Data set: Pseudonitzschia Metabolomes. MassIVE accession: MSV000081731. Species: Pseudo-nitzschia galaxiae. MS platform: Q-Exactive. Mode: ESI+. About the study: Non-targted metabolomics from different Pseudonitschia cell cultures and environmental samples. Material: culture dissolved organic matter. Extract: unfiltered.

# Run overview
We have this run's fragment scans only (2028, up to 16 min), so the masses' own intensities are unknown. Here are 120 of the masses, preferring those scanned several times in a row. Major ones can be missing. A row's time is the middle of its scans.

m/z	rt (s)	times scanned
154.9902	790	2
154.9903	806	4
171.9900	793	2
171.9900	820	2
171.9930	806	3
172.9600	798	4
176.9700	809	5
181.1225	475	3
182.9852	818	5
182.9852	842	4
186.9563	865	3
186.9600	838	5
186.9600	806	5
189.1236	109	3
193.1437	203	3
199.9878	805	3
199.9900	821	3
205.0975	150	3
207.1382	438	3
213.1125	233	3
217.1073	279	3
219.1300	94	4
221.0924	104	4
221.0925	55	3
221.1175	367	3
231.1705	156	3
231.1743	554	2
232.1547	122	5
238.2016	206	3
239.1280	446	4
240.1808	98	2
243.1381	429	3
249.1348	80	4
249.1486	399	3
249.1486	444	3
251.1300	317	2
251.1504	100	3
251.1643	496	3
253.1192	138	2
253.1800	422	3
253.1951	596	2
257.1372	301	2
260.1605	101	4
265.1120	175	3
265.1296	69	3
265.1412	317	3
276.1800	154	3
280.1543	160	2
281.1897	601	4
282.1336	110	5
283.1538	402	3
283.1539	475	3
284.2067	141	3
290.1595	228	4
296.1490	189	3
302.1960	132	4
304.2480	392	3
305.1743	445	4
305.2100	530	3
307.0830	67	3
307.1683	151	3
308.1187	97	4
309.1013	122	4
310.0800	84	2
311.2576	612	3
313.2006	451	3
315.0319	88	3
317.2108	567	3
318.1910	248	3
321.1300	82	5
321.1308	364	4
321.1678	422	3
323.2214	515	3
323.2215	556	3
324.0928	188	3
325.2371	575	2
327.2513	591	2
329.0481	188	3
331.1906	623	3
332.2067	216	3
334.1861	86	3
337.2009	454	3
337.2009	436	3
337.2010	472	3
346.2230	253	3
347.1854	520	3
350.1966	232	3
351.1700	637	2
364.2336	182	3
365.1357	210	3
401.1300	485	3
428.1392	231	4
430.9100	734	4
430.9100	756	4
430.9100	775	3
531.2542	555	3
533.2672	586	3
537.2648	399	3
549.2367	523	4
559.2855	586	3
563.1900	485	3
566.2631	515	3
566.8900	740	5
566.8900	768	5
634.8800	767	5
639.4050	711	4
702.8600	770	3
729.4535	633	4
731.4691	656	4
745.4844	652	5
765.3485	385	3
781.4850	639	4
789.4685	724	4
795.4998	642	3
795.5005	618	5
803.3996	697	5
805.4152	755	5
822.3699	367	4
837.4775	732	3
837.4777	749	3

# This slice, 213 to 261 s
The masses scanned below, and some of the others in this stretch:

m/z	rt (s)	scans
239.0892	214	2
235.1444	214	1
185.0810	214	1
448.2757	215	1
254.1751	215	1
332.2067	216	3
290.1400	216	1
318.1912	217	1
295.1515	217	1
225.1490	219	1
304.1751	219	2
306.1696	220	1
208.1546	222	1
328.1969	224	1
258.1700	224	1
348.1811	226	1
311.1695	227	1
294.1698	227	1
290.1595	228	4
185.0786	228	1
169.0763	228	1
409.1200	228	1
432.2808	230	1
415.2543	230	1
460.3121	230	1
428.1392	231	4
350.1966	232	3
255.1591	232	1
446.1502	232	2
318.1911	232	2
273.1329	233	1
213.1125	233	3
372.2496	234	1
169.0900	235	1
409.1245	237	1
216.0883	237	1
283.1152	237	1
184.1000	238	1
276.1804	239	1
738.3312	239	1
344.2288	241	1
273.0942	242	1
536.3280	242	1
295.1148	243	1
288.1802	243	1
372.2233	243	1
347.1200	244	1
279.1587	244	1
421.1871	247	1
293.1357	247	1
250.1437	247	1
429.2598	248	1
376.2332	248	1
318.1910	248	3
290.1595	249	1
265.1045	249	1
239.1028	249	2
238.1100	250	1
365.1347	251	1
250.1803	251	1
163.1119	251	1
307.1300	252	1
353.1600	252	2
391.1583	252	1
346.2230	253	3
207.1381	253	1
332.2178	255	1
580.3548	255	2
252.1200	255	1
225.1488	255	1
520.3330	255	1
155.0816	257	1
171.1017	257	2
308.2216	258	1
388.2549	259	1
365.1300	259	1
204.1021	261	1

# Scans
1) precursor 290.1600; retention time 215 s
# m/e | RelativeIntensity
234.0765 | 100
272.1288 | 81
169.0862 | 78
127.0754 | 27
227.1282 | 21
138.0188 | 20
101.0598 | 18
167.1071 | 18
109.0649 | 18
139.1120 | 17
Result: C13H24NO6+; most likely C13H20O6 as [M+NH4]+. No structure assigned.
Peak formulas, by exact mass: 101.0598 C5H9O2+; 109.0649 C7H9O+; 127.0754 C7H11O2+; 139.1120 C9H15O+; 167.1071 C10H15O2+; 169.0862 C9H13O3+; 227.1282 C12H19O4+ loss of CH5NO2

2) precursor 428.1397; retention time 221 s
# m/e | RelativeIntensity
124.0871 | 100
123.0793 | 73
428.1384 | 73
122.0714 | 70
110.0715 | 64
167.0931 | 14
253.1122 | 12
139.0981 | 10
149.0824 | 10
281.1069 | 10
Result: Ranked ion formulas (unconfirmed): C20H22N5O4S+, score 0.12. By mass alone: 167.0931 C7H11N4O+, 149.0824 C7H9N4+, 139.0981 C6H11N4+, 124.0871 C6H10N3+, 122.0714 C6H8N3+, 110.0715 C5H8N3+.

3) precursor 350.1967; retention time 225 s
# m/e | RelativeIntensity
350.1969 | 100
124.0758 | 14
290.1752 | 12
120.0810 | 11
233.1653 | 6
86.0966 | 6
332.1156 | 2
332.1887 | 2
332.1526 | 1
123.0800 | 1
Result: Best ion formula, uncertain: C19H28NO5+. A better scan would help confirm this.
Peak formulas, by exact mass: 86.0966 C5H12N+; 120.0810 C8H10N+; 123.0800 C8H11O+; 124.0758 C7H10NO+; 290.1752 C17H24NO3+ loss of C2H4O2; 350.1969 C19H28NO5+ precursor

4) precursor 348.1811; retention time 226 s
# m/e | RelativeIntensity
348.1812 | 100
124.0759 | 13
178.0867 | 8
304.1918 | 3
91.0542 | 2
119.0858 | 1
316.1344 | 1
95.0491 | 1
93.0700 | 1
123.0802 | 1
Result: Best ion formula, uncertain: C19H26NO5+.
Peak formulas, by exact mass: 91.0542 C7H7+; 93.0700 C7H9+; 95.0491 C6H7O+; 119.0858 C9H11+; 123.0802 C8H11O+; 124.0759 C7H10NO+; 178.0867 C10H12NO2+; 304.1918 C18H26NO3+ loss of CO2; 348.1812 C19H26NO5+ precursor

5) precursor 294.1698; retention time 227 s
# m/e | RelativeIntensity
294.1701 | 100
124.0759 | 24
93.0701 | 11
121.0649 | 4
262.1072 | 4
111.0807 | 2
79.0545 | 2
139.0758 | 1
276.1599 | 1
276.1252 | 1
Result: Best ion formula, uncertain: C16H24NO4+.
Peak formulas, by exact mass: 79.0545 C6H7+; 93.0701 C7H9+; 111.0807 C7H11O+; 121.0649 C8H9O+; 124.0759 C7H10NO+; 139.0758 C8H11O2+; 276.1599 C16H22NO3+ loss of H2O; 294.1701 C16H24NO4+ precursor

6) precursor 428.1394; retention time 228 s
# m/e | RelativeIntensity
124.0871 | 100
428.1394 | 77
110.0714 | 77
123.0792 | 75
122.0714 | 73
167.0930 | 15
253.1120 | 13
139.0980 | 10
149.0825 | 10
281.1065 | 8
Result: Ranked ion formulas (unconfirmed): C20H22N5O4S+, score 0.43. By mass alone: 167.0930 C7H11N4O+, 149.0825 C7H9N4+, 139.0980 C6H11N4+, 124.0871 C6H10N3+, 122.0714 C6H8N3+, 110.0714 C5H8N3+.

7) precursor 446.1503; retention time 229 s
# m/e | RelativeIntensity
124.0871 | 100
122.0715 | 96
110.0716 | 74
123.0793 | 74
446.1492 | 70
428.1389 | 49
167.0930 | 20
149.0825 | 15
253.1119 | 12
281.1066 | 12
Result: Ranked ion formulas (unconfirmed): C18H18F2N9O3+, score 0.79; C20H24N5O5S+, score 0.21. If right, neutral C18H17F2N9O3, [M+H]+. Assuming C18H18F2N9O3+: assigned ions: 428.1389 C18H16F2N9O2+, 281.1066 C10H11F2N8+, 167.0930 C7H11N4O+, 124.0871 C6H10N3+, 122.0715 C6H8N3+. Neutral losses: H2O to 428.1389.

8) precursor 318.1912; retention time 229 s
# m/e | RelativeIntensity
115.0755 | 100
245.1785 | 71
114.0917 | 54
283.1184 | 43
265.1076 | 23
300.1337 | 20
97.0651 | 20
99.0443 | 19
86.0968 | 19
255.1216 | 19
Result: Best ion formula, uncertain: C15H28NO6+. A better scan would help confirm this.
Peak formulas, by exact mass: 86.0968 C5H12N+; 97.0651 C6H9O+; 99.0443 C5H7O2+; 114.0917 C6H12NO+; 115.0755 C6H11O2+

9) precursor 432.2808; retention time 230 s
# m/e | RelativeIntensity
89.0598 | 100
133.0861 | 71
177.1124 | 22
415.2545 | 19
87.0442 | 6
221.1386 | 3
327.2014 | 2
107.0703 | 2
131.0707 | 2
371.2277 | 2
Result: Likely Nonaethylene glycol, OCCOCCOCCOCCOCCOCCOCCOCCOCCO (C18H38O10, [M+NH4]+). Likely class: Organooxygen compounds.
Candidates for C18H38O10 [M+NH4]+, with the chance of each: Nonaethylene glycol, OCCOCCOCCOCCOCCOCCOCCOCCOCCO, p=88%; not listed, p=12%
Peak formulas, by exact mass: 87.0442 C4H7O2+; 89.0598 C4H9O2+ (piece *CCOCCO); 133.0861 C6H13O3+ (piece *CCOCCOCCO); 177.1124 C8H17O4+ (piece *CCOCCOCCOCCO); 415.2545 C18H39O10+ loss of NH3

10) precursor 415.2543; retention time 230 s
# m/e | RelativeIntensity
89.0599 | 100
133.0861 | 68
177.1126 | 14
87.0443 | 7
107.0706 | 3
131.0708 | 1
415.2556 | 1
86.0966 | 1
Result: Elutes with scan 9, and the two masses fit one molecule, C18H38O10, as [M+NH4]+ there and [M+H]+ here. That would make the ion C18H39O10+.
Peak formulas, by exact mass: 87.0443 C4H7O2+; 89.0599 C4H9O2+; 133.0861 C6H13O3+; 177.1126 C8H17O4+; 415.2556 C18H39O10+ precursor

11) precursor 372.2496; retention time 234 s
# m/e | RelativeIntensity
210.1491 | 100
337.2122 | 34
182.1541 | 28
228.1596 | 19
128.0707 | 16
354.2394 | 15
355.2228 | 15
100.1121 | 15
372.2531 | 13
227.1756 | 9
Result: C18H34N3O5+; most likely C18H33N3O5 as [M+H]+. No structure assigned.
Peak formulas, by exact mass: 100.1121 C6H14N+; 128.0707 C6H10NO2+; 182.1541 C11H20NO+; 210.1491 C12H20NO2+; 227.1756 C12H23N2O2+; 228.1596 C12H22NO3+; 337.2122 C18H29N2O4+ loss of H2O + NH3; 354.2394 C18H32N3O4+ loss of H2O; 355.2228 C18H31N2O5+ loss of NH3; 372.2531 C18H34N3O5+ precursor

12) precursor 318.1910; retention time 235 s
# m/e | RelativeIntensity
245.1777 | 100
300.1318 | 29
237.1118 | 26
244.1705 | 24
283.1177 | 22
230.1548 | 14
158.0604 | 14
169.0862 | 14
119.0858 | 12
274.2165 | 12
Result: Ion formula C15H28NO6+; adduct and structure open. A better scan would help confirm this.

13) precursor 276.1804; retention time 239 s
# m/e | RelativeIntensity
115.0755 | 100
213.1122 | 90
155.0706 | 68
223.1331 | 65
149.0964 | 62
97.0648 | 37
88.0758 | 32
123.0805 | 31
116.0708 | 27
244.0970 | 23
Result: Best ion formula, uncertain: C13H26NO5+.
Peak formulas, by exact mass: 97.0648 C6H9O+; 115.0755 C6H11O2+; 123.0805 C8H11O+; 149.0964 C10H13O+; 213.1122 C11H17O4+; 223.1331 C13H19O3+ loss of 2 H2O + NH3

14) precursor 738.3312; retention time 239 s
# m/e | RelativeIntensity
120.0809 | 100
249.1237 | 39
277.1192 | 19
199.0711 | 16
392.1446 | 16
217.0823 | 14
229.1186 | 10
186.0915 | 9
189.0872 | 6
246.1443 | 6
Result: By mass alone: 120.0809 C8H10N+.

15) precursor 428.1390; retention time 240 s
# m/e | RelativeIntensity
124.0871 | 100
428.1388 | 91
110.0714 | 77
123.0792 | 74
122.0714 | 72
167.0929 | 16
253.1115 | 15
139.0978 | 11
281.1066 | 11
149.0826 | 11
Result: Ranked ion formulas (unconfirmed): C20H22N5O4S+, score 0.66. If right, neutral C20H21N5O4S, [M+H]+. Assuming C20H22N5O4S+: assigned ions: 281.1066 C12H17N4O2S+, 253.1115 C11H17N4OS+, 167.0929 C7H11N4O+, 149.0826 C7H9N4+, 139.0978 C6H11N4+, 124.0871 C6H10N3+, 122.0714 C6H8N3+, 110.0714 C5H8N3+.

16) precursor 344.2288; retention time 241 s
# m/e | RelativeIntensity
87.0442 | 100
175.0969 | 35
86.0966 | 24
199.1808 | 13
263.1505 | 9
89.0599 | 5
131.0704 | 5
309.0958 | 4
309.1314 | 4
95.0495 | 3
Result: By mass alone: 89.0599 C4H9O2+, 87.0442 C4H7O2+, 86.0966 C5H12N+.

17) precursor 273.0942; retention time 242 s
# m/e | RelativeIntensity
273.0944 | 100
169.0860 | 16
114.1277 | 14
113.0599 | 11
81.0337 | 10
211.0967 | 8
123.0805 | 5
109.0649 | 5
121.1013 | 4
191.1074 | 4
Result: C10H18NaO7+; most likely C10H18O7 as [M+Na]+. No structure assigned. This ion alone may not settle the call.
Peak formulas, by exact mass: 81.0337 C5H5O+; 109.0649 C7H9O+; 113.0599 C6H9O2+; 121.1013 C9H13+; 123.0805 C8H11O+; 169.0860 C9H13O3+; 273.0944 C10H18NaO7+ precursor

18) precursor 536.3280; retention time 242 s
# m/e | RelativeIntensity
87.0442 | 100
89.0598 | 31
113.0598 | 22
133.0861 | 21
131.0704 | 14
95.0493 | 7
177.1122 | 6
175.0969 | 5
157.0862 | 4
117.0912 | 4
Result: C22H50NO13+; most likely C22H46O13 as [M+NH4]+. No structure assigned.
Peak formulas, by exact mass: 87.0442 C4H7O2+; 89.0598 C4H9O2+; 95.0493 C6H7O+; 113.0598 C6H9O2+; 117.0912 C6H13O2+; 131.0704 C6H11O3+; 133.0861 C6H13O3+; 157.0862 C8H13O3+; 175.0969 C8H15O4+; 177.1122 C8H17O4+

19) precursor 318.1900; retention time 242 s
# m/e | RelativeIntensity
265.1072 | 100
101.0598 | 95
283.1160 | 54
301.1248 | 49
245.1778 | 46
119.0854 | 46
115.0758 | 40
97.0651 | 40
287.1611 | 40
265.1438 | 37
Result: By mass alone: 119.0854 C9H11+, 115.0758 C6H11O2+, 101.0598 C5H9O2+, 97.0651 C6H9O+.

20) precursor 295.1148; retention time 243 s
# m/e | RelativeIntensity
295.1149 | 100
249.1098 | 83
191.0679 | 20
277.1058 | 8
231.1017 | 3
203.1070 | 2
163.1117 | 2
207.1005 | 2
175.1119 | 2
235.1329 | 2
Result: Best ion formula, uncertain: C13H20NaO6+. This ion alone may not settle the call.
Peak formulas, by exact mass: 191.0679 C9H12NaO3+; 249.1098 C12H18NaO4+ loss of CH2O2; 277.1058 C13H18NaO5+ loss of H2O; 295.1149 C13H20NaO6+ precursor

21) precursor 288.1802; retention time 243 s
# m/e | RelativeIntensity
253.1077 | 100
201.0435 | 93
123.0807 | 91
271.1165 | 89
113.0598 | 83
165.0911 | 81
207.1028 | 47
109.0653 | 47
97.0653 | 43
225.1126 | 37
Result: Ion formula C14H26NO5+; adduct and structure open. A better scan would help confirm this.
Peak formulas, by exact mass: 97.0653 C6H9O+; 109.0653 C7H9O+; 113.0598 C6H9O2+; 123.0807 C8H11O+; 207.1028 C12H15O3+; 225.1126 C12H17O4+

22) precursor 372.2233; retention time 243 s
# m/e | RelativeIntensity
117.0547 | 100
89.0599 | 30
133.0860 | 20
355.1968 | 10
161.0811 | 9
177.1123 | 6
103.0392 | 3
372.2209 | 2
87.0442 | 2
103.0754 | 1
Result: Likely COC(=O)COCCOCCOCCOCCOCCOCCO (C15H30O9, [M+NH4]+). Likely class: Carboxylic acids and derivatives.
Candidates for C15H30O9 [M+NH4]+, with the chance of each: COC(=O)COCCOCCOCCOCCOCCOCCO, p=73%; O=C(O)CCOCCOCCOCCOCCOCCOCCO, p=5%; not listed, p=22%
Peak formulas, by exact mass: 89.0599 C4H9O2+ (piece *CCOCCO); 117.0547 C5H9O3+; 133.0860 C6H13O3+ (piece *CCOCCOCCO); 161.0811 C7H13O4+; 177.1123 C8H17O4+ (piece *CCOCCOCCOCCO); 355.1968 C15H31O9+ loss of NH3; 372.2209 C15H34NO9+ precursor

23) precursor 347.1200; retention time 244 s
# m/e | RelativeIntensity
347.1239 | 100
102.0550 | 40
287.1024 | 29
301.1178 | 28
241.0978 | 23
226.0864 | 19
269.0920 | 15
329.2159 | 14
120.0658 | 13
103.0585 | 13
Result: Likely calcium adduct ion: CaC17H24N2OCl+.

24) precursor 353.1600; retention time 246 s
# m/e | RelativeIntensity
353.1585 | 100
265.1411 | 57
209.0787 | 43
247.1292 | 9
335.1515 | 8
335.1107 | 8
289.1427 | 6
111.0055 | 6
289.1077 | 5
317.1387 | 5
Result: Ion formula C18H25O7+; adduct and structure open. A better scan would help confirm this.

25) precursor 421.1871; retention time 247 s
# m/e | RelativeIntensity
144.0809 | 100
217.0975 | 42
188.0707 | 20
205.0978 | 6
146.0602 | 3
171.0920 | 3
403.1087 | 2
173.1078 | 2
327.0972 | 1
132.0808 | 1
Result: C23H25N4O4+; most likely C23H24N4O4 as [M+H]+. No structure assigned.
Candidates for C23H24N4O4 [M+H]+, with the chance of each: O=C(O)C(Cc1c[nH]c2ccccc12)NCNC(Cc1c[nH]c2ccccc12)C(=O)O (in silico), p=12%; not listed, p=88%
Peak formulas, by exact mass: 144.0809 C10H10N+; 188.0707 C11H10NO2+; 205.0978 C11H13N2O2+; 217.0975 C12H13N2O2+

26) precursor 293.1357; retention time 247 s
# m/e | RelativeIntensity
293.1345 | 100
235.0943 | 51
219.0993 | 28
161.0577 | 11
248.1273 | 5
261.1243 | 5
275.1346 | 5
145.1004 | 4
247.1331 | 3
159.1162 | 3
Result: No annotation.

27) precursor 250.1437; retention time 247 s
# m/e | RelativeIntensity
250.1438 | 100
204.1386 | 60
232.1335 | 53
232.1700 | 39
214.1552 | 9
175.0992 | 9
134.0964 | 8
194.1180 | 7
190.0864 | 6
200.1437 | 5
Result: Ion formula C14H20NO3+; adduct and structure open. A better scan would help confirm this.
Peak formulas, by exact mass: 134.0964 C9H12N+; 175.0992 C11H13NO+•; 190.0864 C11H12NO2+ loss of C3H8O; 194.1180 C11H16NO2+ loss of C3H4O; 204.1386 C13H18NO+ loss of CH2O2; 232.1335 C14H18NO2+ loss of H2O; 250.1438 C14H20NO3+ precursor

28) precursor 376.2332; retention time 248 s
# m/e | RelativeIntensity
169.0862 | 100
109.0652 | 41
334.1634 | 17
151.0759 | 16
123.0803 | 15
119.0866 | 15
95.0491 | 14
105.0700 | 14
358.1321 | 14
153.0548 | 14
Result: Best ion formula, uncertain: C18H34NO7+. A better scan would help confirm this.
Peak formulas, by exact mass: 95.0491 C6H7O+; 105.0700 C8H9+; 109.0652 C7H9O+; 119.0866 C9H11+; 123.0803 C8H11O+; 151.0759 C9H11O2+; 153.0548 C8H9O3+; 169.0862 C9H13O3+

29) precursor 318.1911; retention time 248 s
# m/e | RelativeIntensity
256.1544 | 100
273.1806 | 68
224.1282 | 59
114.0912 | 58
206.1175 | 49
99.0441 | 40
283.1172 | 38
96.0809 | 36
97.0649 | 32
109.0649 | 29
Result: Best ion formula, uncertain: C15H28NO6+. The call may need more than this one scan.
Peak formulas, by exact mass: 97.0649 C6H9O+; 99.0441 C5H7O2+; 109.0649 C7H9O+; 206.1175 C12H16NO2+; 224.1282 C12H18NO3+; 256.1544 C13H22NO4+ loss of C2H6O2

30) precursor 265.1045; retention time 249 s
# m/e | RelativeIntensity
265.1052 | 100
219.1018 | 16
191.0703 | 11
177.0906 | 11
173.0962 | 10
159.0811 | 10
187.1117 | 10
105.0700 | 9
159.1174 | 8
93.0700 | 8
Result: C12H18NaO5+; most likely C12H18O5 as [M+Na]+. No structure assigned.
Peak formulas, by exact mass: 93.0700 C7H9+; 105.0700 C8H9+; 159.0811 C11H11O+; 173.0962 C12H13O+; 177.0906 C11H13O2+; 191.0703 C11H11O3+; 265.1052 C12H18NaO5+ precursor

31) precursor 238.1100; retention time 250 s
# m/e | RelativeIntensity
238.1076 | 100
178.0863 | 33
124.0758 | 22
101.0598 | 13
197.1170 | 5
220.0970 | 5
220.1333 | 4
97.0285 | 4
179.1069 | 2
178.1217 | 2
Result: C12H16NO4+; most likely C12H15NO4 as [M+H]+. No structure assigned.
Peak formulas, by exact mass: 97.0285 C5H5O2+; 101.0598 C5H9O2+; 124.0758 C7H10NO+; 178.0863 C10H12NO2+ loss of C2H4O2; 179.1069 C11H15O2+ loss of CHNO2; 220.0970 C12H14NO3+ loss of H2O; 238.1076 C12H16NO4+ precursor

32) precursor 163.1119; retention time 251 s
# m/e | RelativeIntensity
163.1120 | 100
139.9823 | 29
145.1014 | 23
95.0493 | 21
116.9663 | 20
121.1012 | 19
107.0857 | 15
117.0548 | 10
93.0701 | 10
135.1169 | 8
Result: Ion formula C11H15O+; adduct and structure open.
Peak formulas, by exact mass: 93.0701 C7H9+ loss of C4H6O; 95.0493 C6H7O+ loss of C5H8; 107.0857 C8H11+ loss of C3H4O; 121.1012 C9H13+ loss of C2H2O; 135.1169 C10H15+ loss of CO; 145.1014 C11H13+ loss of H2O; 163.1120 C11H15O+ precursor

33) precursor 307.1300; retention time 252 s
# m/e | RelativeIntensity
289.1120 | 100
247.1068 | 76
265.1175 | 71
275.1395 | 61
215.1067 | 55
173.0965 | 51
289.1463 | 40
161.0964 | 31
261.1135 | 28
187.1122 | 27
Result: Unassigned.

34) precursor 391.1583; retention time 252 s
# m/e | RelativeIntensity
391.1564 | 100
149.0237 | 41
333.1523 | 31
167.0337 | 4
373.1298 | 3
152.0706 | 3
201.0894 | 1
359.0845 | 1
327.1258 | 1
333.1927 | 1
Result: C15H28NaO10+; most likely C15H28O10 as [M+Na]+. No structure assigned. A better scan would help confirm this.
Candidates for C15H28O10 [M+Na]+, with the chance of each: COC(=O)COCCOCCOCCOCCOCCOCC(=O)O, p=28%; not listed, p=72%
Peak formulas, by exact mass: 149.0237 C8H5O3+; 167.0337 C8H7O4+; 333.1523 C13H26NaO8+ loss of C2H2O2; 391.1564 C15H28NaO10+ precursor

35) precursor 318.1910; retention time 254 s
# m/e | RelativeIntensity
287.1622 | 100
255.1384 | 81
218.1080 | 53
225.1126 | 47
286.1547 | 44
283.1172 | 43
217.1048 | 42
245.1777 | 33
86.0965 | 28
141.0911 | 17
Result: Ion formula C15H28NO6+; adduct and structure open. A better scan would help confirm this.

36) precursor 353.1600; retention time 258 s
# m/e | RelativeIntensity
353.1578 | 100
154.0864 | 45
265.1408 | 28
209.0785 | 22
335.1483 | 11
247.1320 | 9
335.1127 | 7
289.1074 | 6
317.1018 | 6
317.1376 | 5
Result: By mass alone: 154.0864 C8H12NO2+.

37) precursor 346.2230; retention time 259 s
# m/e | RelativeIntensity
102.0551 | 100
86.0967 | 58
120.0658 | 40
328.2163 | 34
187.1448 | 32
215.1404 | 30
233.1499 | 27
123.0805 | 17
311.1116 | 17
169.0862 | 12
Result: Ranked ion formulas (unconfirmed): C17H32NO6+, score 0.76. If right, neutral C17H31NO6, [M+H]+. Assuming C17H32NO6+: fragment formulas: 169.0862 C9H13O3+, 123.0805 C8H11O+, 120.0658 C4H10NO3+, 102.0551 C4H8NO2+, 86.0967 C5H12N+.

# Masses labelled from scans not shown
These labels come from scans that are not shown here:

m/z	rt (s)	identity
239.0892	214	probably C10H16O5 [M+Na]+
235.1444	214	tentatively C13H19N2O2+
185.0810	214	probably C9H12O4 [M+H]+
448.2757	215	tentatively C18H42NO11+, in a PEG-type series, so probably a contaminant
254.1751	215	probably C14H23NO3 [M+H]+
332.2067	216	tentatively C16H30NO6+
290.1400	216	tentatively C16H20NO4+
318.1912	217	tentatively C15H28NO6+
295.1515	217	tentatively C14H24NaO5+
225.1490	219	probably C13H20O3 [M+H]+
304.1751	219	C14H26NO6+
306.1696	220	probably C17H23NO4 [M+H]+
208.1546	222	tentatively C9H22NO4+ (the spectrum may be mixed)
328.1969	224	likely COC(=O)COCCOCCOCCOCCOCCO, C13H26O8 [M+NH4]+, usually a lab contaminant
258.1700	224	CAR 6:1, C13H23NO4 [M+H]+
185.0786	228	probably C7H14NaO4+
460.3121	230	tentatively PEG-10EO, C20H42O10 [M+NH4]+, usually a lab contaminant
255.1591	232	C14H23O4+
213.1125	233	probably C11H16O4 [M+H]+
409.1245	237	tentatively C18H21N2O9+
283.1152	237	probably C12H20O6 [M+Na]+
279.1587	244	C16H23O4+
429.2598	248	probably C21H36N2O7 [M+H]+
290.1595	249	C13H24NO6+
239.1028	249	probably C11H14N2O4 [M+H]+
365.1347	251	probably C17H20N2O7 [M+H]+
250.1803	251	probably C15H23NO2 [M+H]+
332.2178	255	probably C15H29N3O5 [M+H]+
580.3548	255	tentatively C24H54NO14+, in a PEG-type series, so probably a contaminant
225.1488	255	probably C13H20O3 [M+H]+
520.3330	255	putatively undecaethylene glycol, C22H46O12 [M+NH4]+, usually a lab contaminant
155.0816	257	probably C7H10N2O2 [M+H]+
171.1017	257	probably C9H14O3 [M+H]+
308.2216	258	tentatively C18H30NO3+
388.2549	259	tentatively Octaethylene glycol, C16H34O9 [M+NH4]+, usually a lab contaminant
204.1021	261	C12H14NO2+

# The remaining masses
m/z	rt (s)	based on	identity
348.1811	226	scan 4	tentatively C19H26NO5+
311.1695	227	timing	probably [M+H]+ of the molecule that gives 328.1969 (likely COC(=O)COCCOCCOCCOCCOCCO), usually a lab contaminant
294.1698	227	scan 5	tentatively C16H24NO4+
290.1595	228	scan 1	probably C13H20O6 [M+NH4]+
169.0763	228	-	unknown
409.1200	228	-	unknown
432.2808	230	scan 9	likely Nonaethylene glycol, C18H38O10 [M+NH4]+, usually a lab contaminant
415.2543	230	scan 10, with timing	probably [M+H]+ of the molecule that gives 432.2808 (likely Nonaethylene glycol), usually a lab contaminant
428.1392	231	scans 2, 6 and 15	unknown
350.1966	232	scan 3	tentatively C19H28NO5+
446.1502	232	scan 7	unknown
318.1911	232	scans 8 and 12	tentatively C15H28NO6+
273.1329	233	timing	probably [M+H]+ of the molecule that gives 290.1595 (C13H20O6)
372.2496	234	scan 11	probably C18H33N3O5 [M+H]+
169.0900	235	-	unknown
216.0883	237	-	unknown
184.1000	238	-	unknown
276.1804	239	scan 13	tentatively C13H26NO5+
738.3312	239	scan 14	unknown
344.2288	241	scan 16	unknown
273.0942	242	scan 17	probably C10H18O7 [M+Na]+
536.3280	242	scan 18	probably C22H46O13 [M+NH4]+, in a PEG-type series, so probably a contaminant
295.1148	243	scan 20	tentatively C13H20NaO6+
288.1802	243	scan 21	probably C14H26NO5+
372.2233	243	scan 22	likely COC(=O)COCCOCCOCCOCCOCCOCCO, C15H30O9 [M+NH4]+, usually a lab contaminant
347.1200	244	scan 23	probably a calcium adduct ion
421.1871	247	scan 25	probably C23H24N4O4 [M+H]+
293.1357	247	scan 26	unknown
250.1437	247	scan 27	probably C14H20NO3+
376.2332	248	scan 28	tentatively C18H34NO7+
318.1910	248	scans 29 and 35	tentatively C15H28NO6+
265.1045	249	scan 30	probably C12H18O5 [M+Na]+
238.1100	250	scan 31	probably C12H15NO4 [M+H]+
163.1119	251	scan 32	C11H15O+
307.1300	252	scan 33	unknown
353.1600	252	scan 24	probably C18H25O7+
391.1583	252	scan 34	probably C15H28O10 [M+Na]+
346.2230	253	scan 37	unknown
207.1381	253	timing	probably [M+H-H2O]+ of the molecule that gives 225.1488 (C13H20O3)
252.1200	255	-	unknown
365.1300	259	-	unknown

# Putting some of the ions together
- At 224 s, 2 masses probably come from one molecule, likely COC(=O)COCCOCCOCCOCCOCCO (C13H26O8), usually a lab contaminant: 328.1969 [M+NH4]+ and 311.1695 [M+H]+.
- At 228 s, 2 masses probably come from one molecule, C13H20O6: 290.1595 [M+NH4]+ and 273.1329 [M+H]+.
- At 230 s, 2 masses probably come from one molecule, likely Nonaethylene glycol (C18H38O10), usually a lab contaminant: 432.2808 [M+NH4]+ and 415.2543 [M+H]+.
- At 255 s, 2 masses probably come from one molecule, C13H20O3: 225.1488 [M+H]+ and 207.1381 [M+H-H2O]+.